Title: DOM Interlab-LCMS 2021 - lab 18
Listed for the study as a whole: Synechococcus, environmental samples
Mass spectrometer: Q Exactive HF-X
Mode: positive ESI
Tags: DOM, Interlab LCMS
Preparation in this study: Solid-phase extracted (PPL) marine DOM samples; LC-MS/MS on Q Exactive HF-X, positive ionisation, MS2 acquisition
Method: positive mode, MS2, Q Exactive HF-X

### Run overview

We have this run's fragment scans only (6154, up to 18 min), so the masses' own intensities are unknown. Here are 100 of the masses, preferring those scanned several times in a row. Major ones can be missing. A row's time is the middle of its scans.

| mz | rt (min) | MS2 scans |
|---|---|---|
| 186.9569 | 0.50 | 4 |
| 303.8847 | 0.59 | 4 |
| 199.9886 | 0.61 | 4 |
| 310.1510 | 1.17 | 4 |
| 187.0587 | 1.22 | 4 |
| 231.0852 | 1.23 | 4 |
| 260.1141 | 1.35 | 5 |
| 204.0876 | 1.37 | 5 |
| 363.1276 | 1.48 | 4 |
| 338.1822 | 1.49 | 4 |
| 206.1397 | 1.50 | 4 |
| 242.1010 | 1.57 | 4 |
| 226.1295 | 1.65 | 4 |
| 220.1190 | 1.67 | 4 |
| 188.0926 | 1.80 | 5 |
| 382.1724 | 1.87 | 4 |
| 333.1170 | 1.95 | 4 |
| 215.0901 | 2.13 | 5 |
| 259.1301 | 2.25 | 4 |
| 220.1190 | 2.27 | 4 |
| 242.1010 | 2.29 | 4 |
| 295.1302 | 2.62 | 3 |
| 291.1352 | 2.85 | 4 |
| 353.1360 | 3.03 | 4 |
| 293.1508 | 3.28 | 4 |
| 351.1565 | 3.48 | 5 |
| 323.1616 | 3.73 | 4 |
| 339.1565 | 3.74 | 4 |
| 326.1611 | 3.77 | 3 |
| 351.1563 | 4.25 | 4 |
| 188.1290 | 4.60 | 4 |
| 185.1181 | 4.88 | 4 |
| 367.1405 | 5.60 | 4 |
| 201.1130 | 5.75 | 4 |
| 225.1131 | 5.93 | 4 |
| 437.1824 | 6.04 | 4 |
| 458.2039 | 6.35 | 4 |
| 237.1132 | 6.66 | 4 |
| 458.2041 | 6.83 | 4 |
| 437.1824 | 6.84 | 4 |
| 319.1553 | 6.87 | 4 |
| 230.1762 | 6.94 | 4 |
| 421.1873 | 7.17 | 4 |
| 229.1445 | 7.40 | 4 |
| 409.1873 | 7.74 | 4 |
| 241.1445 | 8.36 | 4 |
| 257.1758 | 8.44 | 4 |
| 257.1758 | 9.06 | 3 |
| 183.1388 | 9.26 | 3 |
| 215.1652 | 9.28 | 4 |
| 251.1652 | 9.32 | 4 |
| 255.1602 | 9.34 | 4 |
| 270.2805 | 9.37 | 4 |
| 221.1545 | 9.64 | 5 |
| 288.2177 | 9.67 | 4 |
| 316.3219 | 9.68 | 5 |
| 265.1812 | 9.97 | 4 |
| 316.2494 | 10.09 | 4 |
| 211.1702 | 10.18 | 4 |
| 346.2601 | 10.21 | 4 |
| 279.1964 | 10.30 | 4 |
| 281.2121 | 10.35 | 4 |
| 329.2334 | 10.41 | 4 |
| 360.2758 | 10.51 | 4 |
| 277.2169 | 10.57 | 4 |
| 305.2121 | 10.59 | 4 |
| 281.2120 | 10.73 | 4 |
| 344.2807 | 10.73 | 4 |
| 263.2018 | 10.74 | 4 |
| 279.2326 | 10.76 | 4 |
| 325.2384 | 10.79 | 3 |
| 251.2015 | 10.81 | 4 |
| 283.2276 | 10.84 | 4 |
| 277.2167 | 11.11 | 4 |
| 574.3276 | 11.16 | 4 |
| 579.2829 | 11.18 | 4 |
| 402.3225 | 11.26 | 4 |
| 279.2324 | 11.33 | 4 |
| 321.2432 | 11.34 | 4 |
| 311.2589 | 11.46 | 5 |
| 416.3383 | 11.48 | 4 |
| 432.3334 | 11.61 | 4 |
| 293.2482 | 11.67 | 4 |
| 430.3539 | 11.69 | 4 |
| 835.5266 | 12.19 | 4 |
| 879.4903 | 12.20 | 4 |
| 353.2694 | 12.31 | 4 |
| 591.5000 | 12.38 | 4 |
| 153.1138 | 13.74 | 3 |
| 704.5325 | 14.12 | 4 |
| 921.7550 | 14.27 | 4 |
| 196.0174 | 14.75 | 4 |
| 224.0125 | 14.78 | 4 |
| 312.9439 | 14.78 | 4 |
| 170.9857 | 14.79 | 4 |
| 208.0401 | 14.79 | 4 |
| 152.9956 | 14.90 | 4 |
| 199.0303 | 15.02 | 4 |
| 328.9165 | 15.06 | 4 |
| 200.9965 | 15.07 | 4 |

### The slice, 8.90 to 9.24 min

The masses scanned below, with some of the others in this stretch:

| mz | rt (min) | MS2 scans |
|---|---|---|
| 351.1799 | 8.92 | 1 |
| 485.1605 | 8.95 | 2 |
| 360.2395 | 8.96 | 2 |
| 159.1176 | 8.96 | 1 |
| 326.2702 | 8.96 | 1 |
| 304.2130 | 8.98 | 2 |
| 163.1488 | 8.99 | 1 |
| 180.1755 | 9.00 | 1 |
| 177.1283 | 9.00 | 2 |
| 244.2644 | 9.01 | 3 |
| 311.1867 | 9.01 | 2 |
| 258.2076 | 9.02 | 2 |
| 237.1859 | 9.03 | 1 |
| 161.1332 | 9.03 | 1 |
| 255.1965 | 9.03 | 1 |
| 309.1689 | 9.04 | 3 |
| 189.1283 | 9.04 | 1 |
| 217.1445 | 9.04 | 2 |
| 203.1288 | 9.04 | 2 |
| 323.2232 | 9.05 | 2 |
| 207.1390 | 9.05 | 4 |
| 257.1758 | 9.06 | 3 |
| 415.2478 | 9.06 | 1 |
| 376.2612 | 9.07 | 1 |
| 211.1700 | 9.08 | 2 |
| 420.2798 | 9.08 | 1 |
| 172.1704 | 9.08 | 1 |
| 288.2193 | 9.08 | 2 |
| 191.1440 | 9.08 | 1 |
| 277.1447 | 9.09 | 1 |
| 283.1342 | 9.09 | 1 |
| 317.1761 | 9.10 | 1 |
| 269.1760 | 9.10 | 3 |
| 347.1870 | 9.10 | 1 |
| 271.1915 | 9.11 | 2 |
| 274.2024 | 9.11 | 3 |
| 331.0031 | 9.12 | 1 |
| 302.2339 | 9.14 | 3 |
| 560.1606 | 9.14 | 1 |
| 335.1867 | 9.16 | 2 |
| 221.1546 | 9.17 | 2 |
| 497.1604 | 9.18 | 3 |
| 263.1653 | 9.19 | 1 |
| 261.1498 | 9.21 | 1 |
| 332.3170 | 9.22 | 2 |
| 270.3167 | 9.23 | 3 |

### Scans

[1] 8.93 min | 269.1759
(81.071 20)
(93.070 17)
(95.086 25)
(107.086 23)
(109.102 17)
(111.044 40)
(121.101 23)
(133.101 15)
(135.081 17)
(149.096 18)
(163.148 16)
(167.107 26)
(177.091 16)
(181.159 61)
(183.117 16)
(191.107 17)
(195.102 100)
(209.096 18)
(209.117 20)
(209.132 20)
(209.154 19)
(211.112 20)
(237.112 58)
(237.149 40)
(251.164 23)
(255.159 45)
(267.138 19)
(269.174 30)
The ion is C15H25O4+. Estimated probability 0.99.
Peaks: 81.071: C6H9+; 93.070: C7H9+; 95.086: C7H11+; 107.086: C8H11+; 109.102: C8H13+; 111.044: C6H7O2+; 133.101: C10H13+; 135.081: C9H11O+; 149.096: C10H13O+; 163.148: C12H19+; 167.107: C10H15O2+; 181.159: C12H21O+; 183.117: C14H15+; 191.107: C12H15O2+; 195.102: C11H15O3+; 209.117: C12H17O3+; 209.154: C13H21O2+; 237.149: C14H21O3+; 251.164: C15H23O3+; 255.159: C14H23O4+; 269.174: C15H25O4+ (precursor)

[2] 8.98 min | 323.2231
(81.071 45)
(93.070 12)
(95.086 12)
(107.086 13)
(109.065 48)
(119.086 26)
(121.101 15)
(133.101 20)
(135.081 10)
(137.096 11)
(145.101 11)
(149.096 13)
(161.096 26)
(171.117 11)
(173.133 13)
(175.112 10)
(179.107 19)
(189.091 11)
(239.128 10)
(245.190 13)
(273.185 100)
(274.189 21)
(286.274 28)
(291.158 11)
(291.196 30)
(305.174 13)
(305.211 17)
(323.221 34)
The ion is C19H31O4+. Estimated probability 1.00.
Peaks: 81.071: C6H9+; 93.070: C7H9+; 95.086: C7H11+; 107.086: C8H11+; 109.065: C7H9O+; 119.086: C9H11+; 133.101: C10H13+; 135.081: C9H11O+; 137.096: C9H13O+; 145.101: C11H13+; 149.096: C10H13O+; 161.096: C11H13O+; 171.117: C13H15+; 173.133: C13H17+; 175.112: C12H15O+; 179.107: C11H15O2+; 239.128: C13H19O4+; 245.190: C17H25O+; 273.185: C18H25O2+; 291.196: C18H27O3+; 305.211: C19H29O3+; 323.221: C19H31O4+ (precursor)

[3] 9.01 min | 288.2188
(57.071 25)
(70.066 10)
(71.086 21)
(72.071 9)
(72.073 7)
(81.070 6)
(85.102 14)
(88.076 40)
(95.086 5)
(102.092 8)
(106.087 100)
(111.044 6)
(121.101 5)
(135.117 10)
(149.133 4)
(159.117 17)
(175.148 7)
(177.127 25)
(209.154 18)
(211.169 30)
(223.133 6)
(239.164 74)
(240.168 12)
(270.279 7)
Best ion formula, uncertain: C15H30NO4+. Estimated probability 0.84.
Peaks: 57.071: C4H9+; 71.086: C5H11+; 81.070: C6H9+; 85.102: C6H13+; 95.086: C7H11+; 111.044: C6H7O2+; 135.117: C10H15+; 149.133: C11H17+; 159.117: C12H15+; 175.148: C13H19+; 177.127: C12H17O+; 209.154: C13H21O2+; 211.169: C13H23O2+; 239.164: C14H23O3+

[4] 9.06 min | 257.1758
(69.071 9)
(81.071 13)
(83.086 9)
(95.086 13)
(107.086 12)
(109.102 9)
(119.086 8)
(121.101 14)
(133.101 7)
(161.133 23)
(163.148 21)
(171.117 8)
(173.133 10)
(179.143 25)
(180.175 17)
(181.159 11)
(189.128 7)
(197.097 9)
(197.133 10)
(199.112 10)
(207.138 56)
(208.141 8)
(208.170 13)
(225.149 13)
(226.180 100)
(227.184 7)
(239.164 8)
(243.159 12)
Best ion formula, uncertain: C14H25O4+. Estimated probability 0.82.
Peaks: 69.071: C5H9+; 81.071: C6H9+; 83.086: C6H11+; 95.086: C7H11+; 107.086: C8H11+; 109.102: C8H13+; 119.086: C9H11+; 133.101: C10H13+; 161.133: C12H17+; 163.148: C12H19+; 171.117: C13H15+; 173.133: C13H17+; 179.143: C12H19O+; 181.159: C12H21O+; 189.128: C13H17O+; 207.138: C13H19O2+; 225.149: C13H21O3+; 239.164: C14H23O3+; 243.159: C13H23O4+

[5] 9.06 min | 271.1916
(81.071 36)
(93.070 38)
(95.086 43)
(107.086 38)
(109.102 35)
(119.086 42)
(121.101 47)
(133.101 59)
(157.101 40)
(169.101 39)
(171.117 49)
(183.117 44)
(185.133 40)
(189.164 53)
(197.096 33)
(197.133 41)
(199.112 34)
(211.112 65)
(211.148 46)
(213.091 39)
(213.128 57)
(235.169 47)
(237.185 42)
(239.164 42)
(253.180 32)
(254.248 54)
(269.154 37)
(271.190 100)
Best ion formula, uncertain: C15H27O4+. Estimated probability 0.82.
Peaks: 81.071: C6H9+; 93.070: C7H9+; 95.086: C7H11+; 107.086: C8H11+; 109.102: C8H13+; 119.086: C9H11+; 133.101: C10H13+; 157.101: C12H13+; 169.101: C13H13+; 171.117: C13H15+; 183.117: C14H15+; 185.133: C14H17+; 189.164: C14H21+; 235.169: C15H23O2+; 239.164: C14H23O3+; 253.180: C15H25O3+; 271.190: C15H27O4+ (precursor)

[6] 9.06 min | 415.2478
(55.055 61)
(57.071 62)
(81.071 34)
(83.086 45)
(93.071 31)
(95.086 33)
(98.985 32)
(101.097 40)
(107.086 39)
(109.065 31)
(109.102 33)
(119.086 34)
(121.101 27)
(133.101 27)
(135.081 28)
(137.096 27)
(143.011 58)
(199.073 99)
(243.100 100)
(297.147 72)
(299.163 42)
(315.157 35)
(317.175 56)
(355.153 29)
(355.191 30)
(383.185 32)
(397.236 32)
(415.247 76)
[M+H]+ of C18H39O8P; probably bis(2-butoxyethyl) 2-(3-hydroxybutoxy)ethyl phosphate, CCCCOCCOP(=O)(OCCOCCCC)OCCOCCC(C)O or a near isomer. Estimated probability 0.75.
Peaks: 55.055: C4H7+; 57.071: C4H9+; 81.071: C6H9+; 83.086: C6H11+; 93.071: C7H9+; 95.086: C7H11+; 98.985: H4O4P+; 101.097: C6H13O+; 107.086: C8H11+; 109.065: C7H9O+; 109.102: C8H13+; 119.086: C9H11+; 133.101: C10H13+; 135.081: C9H11O+; 137.096: C9H13O+; 143.011: C2H8O5P+; 199.073: C6H16O5P+; 243.100: C8H20O6P+; 297.147: C12H26O6P+; 299.163: C12H28O6P+; 315.157: C12H28O7P+; 317.175: C12H30O7P+; 355.191: C15H32O7P+; 397.236: C18H38O7P+; 415.247: C18H40O8P+ (precursor)

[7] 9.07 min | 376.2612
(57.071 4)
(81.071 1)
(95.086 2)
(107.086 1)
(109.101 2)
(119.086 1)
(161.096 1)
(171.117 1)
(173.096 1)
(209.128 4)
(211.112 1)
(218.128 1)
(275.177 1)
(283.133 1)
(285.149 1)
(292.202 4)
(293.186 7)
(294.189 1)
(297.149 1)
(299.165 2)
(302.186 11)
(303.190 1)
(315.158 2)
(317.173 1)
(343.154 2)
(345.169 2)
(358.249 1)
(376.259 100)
Ion C21H34N3O3+, likely [M+H]+ of C21H33N3O3; structure open. Estimated probability 0.74.
Peaks: 57.071: C4H9+; 81.071: C6H9+; 95.086: C7H11+; 107.086: C8H11+; 109.101: C8H13+; 119.086: C9H11+; 161.096: C11H13O+; 171.117: C13H15+; 173.096: C12H13O+; 209.128: C11H17N2O2+; 218.128: C12H16N3O+; 275.177: C16H23N2O2+; 292.202: C16H26N3O2+; 293.186: C16H25N2O3+; 302.186: C17H24N3O2+; 358.249: C21H32N3O2+; 376.259: C21H34N3O3+ (precursor)
Possible structures for C21H33N3O3 [M+H]+ (probability): 0.45 CC(C)(C)C(=O)Nc1cc(NC(=O)C(C)(C)C)cc(NC(=O)C(C)(C)C)c1; 0.17 16-[(aminocarbonyl)hydrazono]stachan-18-oic acid, CC12CCC3C(CCC4C(C)(C(=O)O)CCCC34C)(CC1=NNC(N)=O)C2; 0.38 not listed

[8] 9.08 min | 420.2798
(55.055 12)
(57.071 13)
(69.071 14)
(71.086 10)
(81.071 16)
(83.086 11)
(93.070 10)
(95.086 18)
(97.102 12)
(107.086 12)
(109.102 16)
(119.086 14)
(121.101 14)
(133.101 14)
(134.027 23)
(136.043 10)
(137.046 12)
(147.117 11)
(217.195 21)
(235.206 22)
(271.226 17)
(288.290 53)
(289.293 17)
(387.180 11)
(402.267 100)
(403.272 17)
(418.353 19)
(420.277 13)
Ion C21H42NO5S+, likely [M+H]+ of C21H41NO5S; structure open. Estimated probability 0.84.
Peaks: 55.055: C4H7+; 57.071: C4H9+; 69.071: C5H9+; 71.086: C5H11+; 81.071: C6H9+; 83.086: C6H11+; 93.070: C7H9+; 95.086: C7H11+; 97.102: C7H13+; 107.086: C8H11+; 109.102: C8H13+; 119.086: C9H11+; 133.101: C10H13+; 134.027: C4H8NO2S+; 136.043: C4H10NO2S+; 147.117: C11H15+; 217.195: C16H25+; 235.206: C16H27O+; 271.226: C16H31O3+; 288.290: C17H38NO2+; 402.267: C21H40NO4S+; 420.277: C21H42NO5S+ (precursor)

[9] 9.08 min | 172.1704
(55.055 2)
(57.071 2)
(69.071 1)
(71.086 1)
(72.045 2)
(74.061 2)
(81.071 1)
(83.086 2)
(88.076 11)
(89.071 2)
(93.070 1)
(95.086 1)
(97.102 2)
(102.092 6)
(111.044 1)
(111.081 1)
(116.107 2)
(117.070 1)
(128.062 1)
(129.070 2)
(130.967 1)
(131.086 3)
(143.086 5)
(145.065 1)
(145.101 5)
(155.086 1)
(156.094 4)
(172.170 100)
Ion C10H22NO+, likely [M+H]+ of C10H21NO; structure open. Estimated probability 0.85.
Peaks: 55.055: C4H7+; 57.071: C4H9+; 69.071: C5H9+; 71.086: C5H11+; 72.045: C3H6NO+; 74.061: C3H8NO+; 81.071: C6H9+; 83.086: C6H11+; 88.076: C4H10NO+; 93.070: C7H9+; 95.086: C7H11+; 97.102: C7H13+; 102.092: C5H12NO+; 116.107: C6H14NO+; 172.170: C10H22NO+ (precursor)
Possible structures for C10H21NO [M+H]+ (probability): 0.37 Decanamide, CCCCCCCCCC(N)=O; 0.63 not listed

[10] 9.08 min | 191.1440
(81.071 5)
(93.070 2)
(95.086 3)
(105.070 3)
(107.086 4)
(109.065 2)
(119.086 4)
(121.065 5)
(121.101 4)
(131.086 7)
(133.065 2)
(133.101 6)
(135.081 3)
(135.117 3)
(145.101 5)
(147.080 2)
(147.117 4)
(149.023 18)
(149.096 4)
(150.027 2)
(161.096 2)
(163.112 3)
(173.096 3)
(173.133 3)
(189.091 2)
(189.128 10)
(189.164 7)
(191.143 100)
The ion is C13H19O+. Estimated probability 1.00.
Peaks: 81.071: C6H9+; 93.070: C7H9+; 95.086: C7H11+; 105.070: C8H9+; 107.086: C8H11+; 109.065: C7H9O+; 119.086: C9H11+; 121.065: C8H9O+; 131.086: C10H11+; 133.065: C9H9O+; 133.101: C10H13+; 135.081: C9H11O+; 135.117: C10H15+; 145.101: C11H13+; 147.080: C10H11O+; 147.117: C11H15+; 149.096: C10H13O+; 161.096: C11H13O+; 163.112: C11H15O+; 173.133: C13H17+; 191.143: C13H19O+ (precursor)

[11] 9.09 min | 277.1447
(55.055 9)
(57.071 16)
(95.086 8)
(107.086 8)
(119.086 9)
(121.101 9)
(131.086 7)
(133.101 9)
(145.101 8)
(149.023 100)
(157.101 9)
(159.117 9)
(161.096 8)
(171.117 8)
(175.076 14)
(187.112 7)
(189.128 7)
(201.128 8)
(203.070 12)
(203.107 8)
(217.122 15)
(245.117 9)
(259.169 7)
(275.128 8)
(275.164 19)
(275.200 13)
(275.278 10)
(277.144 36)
Ion C16H21O4+, likely [M+H]+ of C16H20O4; structure open. Estimated probability 0.84.
Peaks: 55.055: C4H7+; 57.071: C4H9+; 95.086: C7H11+; 107.086: C8H11+; 119.086: C9H11+; 131.086: C10H11+; 133.101: C10H13+; 145.101: C11H13+; 149.023: C8H5O3+; 157.101: C12H13+; 159.117: C12H15+; 161.096: C11H13O+; 171.117: C13H15+; 175.076: C11H11O2+; 187.112: C13H15O+; 189.128: C13H17O+; 201.128: C14H17O+; 203.070: C12H11O3+; 203.107: C13H15O2+; 217.122: C14H17O2+; 245.117: C15H17O3+; 277.144: C16H21O4+ (precursor)

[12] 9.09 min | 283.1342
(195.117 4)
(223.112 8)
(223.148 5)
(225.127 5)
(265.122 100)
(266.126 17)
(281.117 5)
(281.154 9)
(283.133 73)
The ion is C18H19O3+. Estimated probability 1.00.
Peaks: 195.117: C15H15+; 223.112: C16H15O+; 225.127: C16H17O+; 265.122: C18H17O2+; 283.133: C18H19O3+ (precursor)

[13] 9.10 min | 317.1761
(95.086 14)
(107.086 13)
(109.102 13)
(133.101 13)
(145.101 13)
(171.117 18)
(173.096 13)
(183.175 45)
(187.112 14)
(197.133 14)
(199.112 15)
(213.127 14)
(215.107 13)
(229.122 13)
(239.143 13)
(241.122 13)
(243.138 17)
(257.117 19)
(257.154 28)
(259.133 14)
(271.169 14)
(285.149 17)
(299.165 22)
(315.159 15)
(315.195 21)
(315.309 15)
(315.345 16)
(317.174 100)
The ion is C19H25O4+. Estimated probability 0.98.
Peaks: 95.086: C7H11+; 107.086: C8H11+; 109.102: C8H13+; 133.101: C10H13+; 145.101: C11H13+; 171.117: C13H15+; 173.096: C12H13O+; 187.112: C13H15O+; 197.133: C15H17+; 199.112: C14H15O+; 213.127: C15H17O+; 215.107: C14H15O2+; 229.122: C15H17O2+; 239.143: C17H19O+; 241.122: C16H17O2+; 243.138: C16H19O2+; 257.117: C16H17O3+; 257.154: C17H21O2+; 259.133: C16H19O3+; 271.169: C18H23O2+; 285.149: C18H21O3+; 299.165: C19H23O3+; 317.174: C19H25O4+ (precursor)

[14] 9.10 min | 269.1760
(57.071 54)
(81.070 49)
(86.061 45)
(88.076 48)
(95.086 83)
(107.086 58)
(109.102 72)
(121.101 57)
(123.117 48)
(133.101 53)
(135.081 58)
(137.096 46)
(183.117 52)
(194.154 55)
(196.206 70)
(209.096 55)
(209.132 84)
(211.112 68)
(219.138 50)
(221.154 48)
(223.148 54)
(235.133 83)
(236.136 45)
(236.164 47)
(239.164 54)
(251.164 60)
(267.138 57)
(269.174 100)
Ion C15H25O4+, likely [M+H]+ of C15H24O4; structure open. Estimated probability 0.94.
Peaks: 57.071: C4H9+; 81.070: C6H9+; 95.086: C7H11+; 107.086: C8H11+; 109.102: C8H13+; 123.117: C9H15+; 133.101: C10H13+; 135.081: C9H11O+; 137.096: C9H13O+; 183.117: C14H15+; 219.138: C14H19O2+; 221.154: C14H21O2+; 235.133: C14H19O3+; 239.164: C14H23O3+; 251.164: C15H23O3+; 269.174: C15H25O4+ (precursor)

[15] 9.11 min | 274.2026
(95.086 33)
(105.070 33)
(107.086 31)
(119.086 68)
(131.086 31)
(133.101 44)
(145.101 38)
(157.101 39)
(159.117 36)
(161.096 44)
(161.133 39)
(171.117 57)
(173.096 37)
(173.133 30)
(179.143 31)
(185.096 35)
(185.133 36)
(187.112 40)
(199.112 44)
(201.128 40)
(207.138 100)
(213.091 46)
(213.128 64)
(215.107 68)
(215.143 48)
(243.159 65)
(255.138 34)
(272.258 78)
Best ion formula, uncertain: C14H28NO4+. Estimated probability 0.57.
Peaks: 95.086: C7H11+; 105.070: C8H9+; 107.086: C8H11+; 119.086: C9H11+; 131.086: C10H11+; 133.101: C10H13+; 145.101: C11H13+; 157.101: C12H13+; 159.117: C12H15+; 161.096: C11H13O+; 161.133: C12H17+; 171.117: C13H15+; 173.133: C13H17+; 179.143: C12H19O+; 185.133: C14H17+; 207.138: C13H19O2+; 243.159: C13H23O4+

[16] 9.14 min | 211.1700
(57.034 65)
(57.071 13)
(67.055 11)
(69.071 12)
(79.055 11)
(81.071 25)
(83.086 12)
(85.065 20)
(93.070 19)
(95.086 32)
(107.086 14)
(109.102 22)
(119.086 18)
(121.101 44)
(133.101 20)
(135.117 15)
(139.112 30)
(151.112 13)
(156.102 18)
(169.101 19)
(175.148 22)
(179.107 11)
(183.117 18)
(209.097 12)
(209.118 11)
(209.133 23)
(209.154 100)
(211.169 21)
The ion is C13H23O2+. Estimated probability 1.00.
Peaks: 57.034: C3H5O+; 57.071: C4H9+; 67.055: C5H7+; 69.071: C5H9+; 79.055: C6H7+; 81.071: C6H9+; 83.086: C6H11+; 85.065: C5H9O+; 93.070: C7H9+; 95.086: C7H11+; 107.086: C8H11+; 109.102: C8H13+; 133.101: C10H13+; 135.117: C10H15+; 139.112: C9H15O+; 151.112: C10H15O+; 175.148: C13H19+; 211.169: C13H23O2+ (precursor)

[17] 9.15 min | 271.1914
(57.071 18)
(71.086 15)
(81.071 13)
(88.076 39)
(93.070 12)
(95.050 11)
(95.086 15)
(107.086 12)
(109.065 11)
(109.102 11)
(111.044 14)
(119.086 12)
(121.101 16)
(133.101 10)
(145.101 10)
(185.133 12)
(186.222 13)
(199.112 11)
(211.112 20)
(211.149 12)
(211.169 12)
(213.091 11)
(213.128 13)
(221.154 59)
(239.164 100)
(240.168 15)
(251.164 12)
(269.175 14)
Ion C15H27O4+, likely [M+H]+ of C15H26O4; structure open. Estimated probability 0.88.
Peaks: 57.071: C4H9+; 71.086: C5H11+; 81.071: C6H9+; 93.070: C7H9+; 95.050: C6H7O+; 95.086: C7H11+; 107.086: C8H11+; 109.065: C7H9O+; 109.102: C8H13+; 111.044: C6H7O2+; 119.086: C9H11+; 133.101: C10H13+; 145.101: C11H13+; 185.133: C14H17+; 211.169: C13H23O2+; 221.154: C14H21O2+; 239.164: C14H23O3+

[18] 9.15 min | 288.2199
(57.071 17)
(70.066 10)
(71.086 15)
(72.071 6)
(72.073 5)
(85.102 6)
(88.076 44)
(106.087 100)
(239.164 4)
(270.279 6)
Best ion formula, uncertain: C15H30NO4+. A better scan would help confirm this. Estimated probability 0.78.
Peaks: 57.071: C4H9+; 71.086: C5H11+; 85.102: C6H13+; 239.164: C14H23O3+

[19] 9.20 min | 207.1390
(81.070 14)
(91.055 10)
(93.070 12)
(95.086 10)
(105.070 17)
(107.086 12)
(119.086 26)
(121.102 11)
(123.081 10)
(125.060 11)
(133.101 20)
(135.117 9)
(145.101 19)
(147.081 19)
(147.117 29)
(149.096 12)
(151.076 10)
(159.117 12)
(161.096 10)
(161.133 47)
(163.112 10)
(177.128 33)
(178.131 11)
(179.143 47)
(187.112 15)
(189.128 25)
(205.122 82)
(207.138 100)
The ion is C13H19O2+. Estimated probability 1.00.
Peaks: 81.070: C6H9+; 91.055: C7H7+; 93.070: C7H9+; 95.086: C7H11+; 105.070: C8H9+; 107.086: C8H11+; 119.086: C9H11+; 123.081: C8H11O+; 125.060: C7H9O2+; 133.101: C10H13+; 135.117: C10H15+; 145.101: C11H13+; 147.081: C10H11O+; 147.117: C11H15+; 149.096: C10H13O+; 151.076: C9H11O2+; 159.117: C12H15+; 161.096: C11H13O+; 161.133: C12H17+; 163.112: C11H15O+; 177.128: C12H17O+; 179.143: C12H19O+; 189.128: C13H17O+; 207.138: C13H19O2+ (precursor)

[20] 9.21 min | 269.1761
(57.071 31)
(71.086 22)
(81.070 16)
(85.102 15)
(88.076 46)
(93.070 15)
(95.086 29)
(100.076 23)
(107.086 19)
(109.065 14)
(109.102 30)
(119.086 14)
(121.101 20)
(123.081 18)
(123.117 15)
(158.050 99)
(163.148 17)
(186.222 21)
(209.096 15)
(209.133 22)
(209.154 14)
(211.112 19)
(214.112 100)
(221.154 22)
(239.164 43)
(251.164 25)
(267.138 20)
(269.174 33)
Best ion formula, uncertain: C15H25O4+. Estimated probability 0.89.
Peaks: 57.071: C4H9+; 71.086: C5H11+; 81.070: C6H9+; 85.102: C6H13+; 93.070: C7H9+; 95.086: C7H11+; 107.086: C8H11+; 109.065: C7H9O+; 109.102: C8H13+; 119.086: C9H11+; 123.081: C8H11O+; 123.117: C9H15+; 163.148: C12H19+; 209.154: C13H21O2+; 221.154: C14H21O2+; 239.164: C14H23O3+; 251.164: C15H23O3+; 269.174: C15H25O4+ (precursor)
Possible structures for C15H24O4 [M+H]+ (probability): 0.10 CC(=O)OC1CCC2(C)OC(=O)C(C)CCC2C1C; 0.06 Deoxydihydro-artemisinin, CC1CCC2C(C)C(O)OC3OC4(C)CCC1C32O4; 0.06 CC1CCC2C(C)(C)OC3OC4(C)CCC1C32OO4; 0.78 not listed

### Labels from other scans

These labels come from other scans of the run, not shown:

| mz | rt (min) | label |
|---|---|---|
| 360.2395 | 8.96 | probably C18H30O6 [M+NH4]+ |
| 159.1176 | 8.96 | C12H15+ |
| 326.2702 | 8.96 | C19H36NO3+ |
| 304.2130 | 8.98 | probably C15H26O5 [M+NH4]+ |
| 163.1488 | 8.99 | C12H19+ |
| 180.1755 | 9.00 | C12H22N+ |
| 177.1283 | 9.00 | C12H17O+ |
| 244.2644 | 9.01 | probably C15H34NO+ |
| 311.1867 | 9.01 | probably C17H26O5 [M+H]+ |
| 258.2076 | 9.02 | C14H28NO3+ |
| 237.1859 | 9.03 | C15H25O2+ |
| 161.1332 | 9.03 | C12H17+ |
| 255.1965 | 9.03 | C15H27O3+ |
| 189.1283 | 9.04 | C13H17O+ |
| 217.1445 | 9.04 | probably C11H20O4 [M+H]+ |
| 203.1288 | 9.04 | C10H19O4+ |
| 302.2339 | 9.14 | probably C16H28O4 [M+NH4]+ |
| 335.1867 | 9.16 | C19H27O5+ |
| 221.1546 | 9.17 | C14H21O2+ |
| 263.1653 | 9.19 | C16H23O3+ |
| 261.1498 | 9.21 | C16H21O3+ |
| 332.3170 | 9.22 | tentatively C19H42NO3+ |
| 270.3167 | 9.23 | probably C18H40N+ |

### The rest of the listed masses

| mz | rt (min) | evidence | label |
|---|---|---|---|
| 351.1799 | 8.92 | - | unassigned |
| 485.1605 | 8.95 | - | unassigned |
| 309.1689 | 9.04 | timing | probably [M+Na]+ of the molecule that gives 304.2130 (C15H26O5) |
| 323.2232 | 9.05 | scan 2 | C19H31O4+ |
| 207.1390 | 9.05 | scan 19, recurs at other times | C13H19O2+ (perhaps background, or a peak's tail) |
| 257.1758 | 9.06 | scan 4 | tentatively C14H25O4+ |
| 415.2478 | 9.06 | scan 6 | likely bis(2-butoxyethyl) 2-(3-hydroxybutoxy)ethyl phosphate or an isomer, C18H39O8P [M+H]+, usually a lab contaminant |
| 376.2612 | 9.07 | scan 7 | probably C21H33N3O3 [M+H]+ |
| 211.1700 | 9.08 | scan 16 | C13H23O2+ |
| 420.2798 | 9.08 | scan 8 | probably C21H41NO5S [M+H]+ |
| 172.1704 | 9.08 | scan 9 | probably C10H21NO [M+H]+ |
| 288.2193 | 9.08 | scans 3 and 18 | tentatively C15H30NO4+ |
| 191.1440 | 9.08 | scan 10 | C13H19O+ |
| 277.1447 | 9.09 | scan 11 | probably C16H20O4 [M+H]+ |
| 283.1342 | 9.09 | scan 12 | C18H19O3+ |
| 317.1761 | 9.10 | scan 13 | C19H25O4+ |
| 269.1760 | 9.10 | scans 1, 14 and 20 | probably C15H24O4 [M+H]+ |
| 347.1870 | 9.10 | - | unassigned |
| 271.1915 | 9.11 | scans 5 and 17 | probably C15H26O4 [M+H]+ |
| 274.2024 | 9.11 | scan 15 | tentatively C14H28NO4+ |
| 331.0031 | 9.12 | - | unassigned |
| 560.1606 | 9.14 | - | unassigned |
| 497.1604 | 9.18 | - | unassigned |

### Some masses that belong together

- At 8.98 min, 2 masses probably come from one molecule, C15H26O5: 304.2130 [M+NH4]+ and 309.1689 [M+Na]+.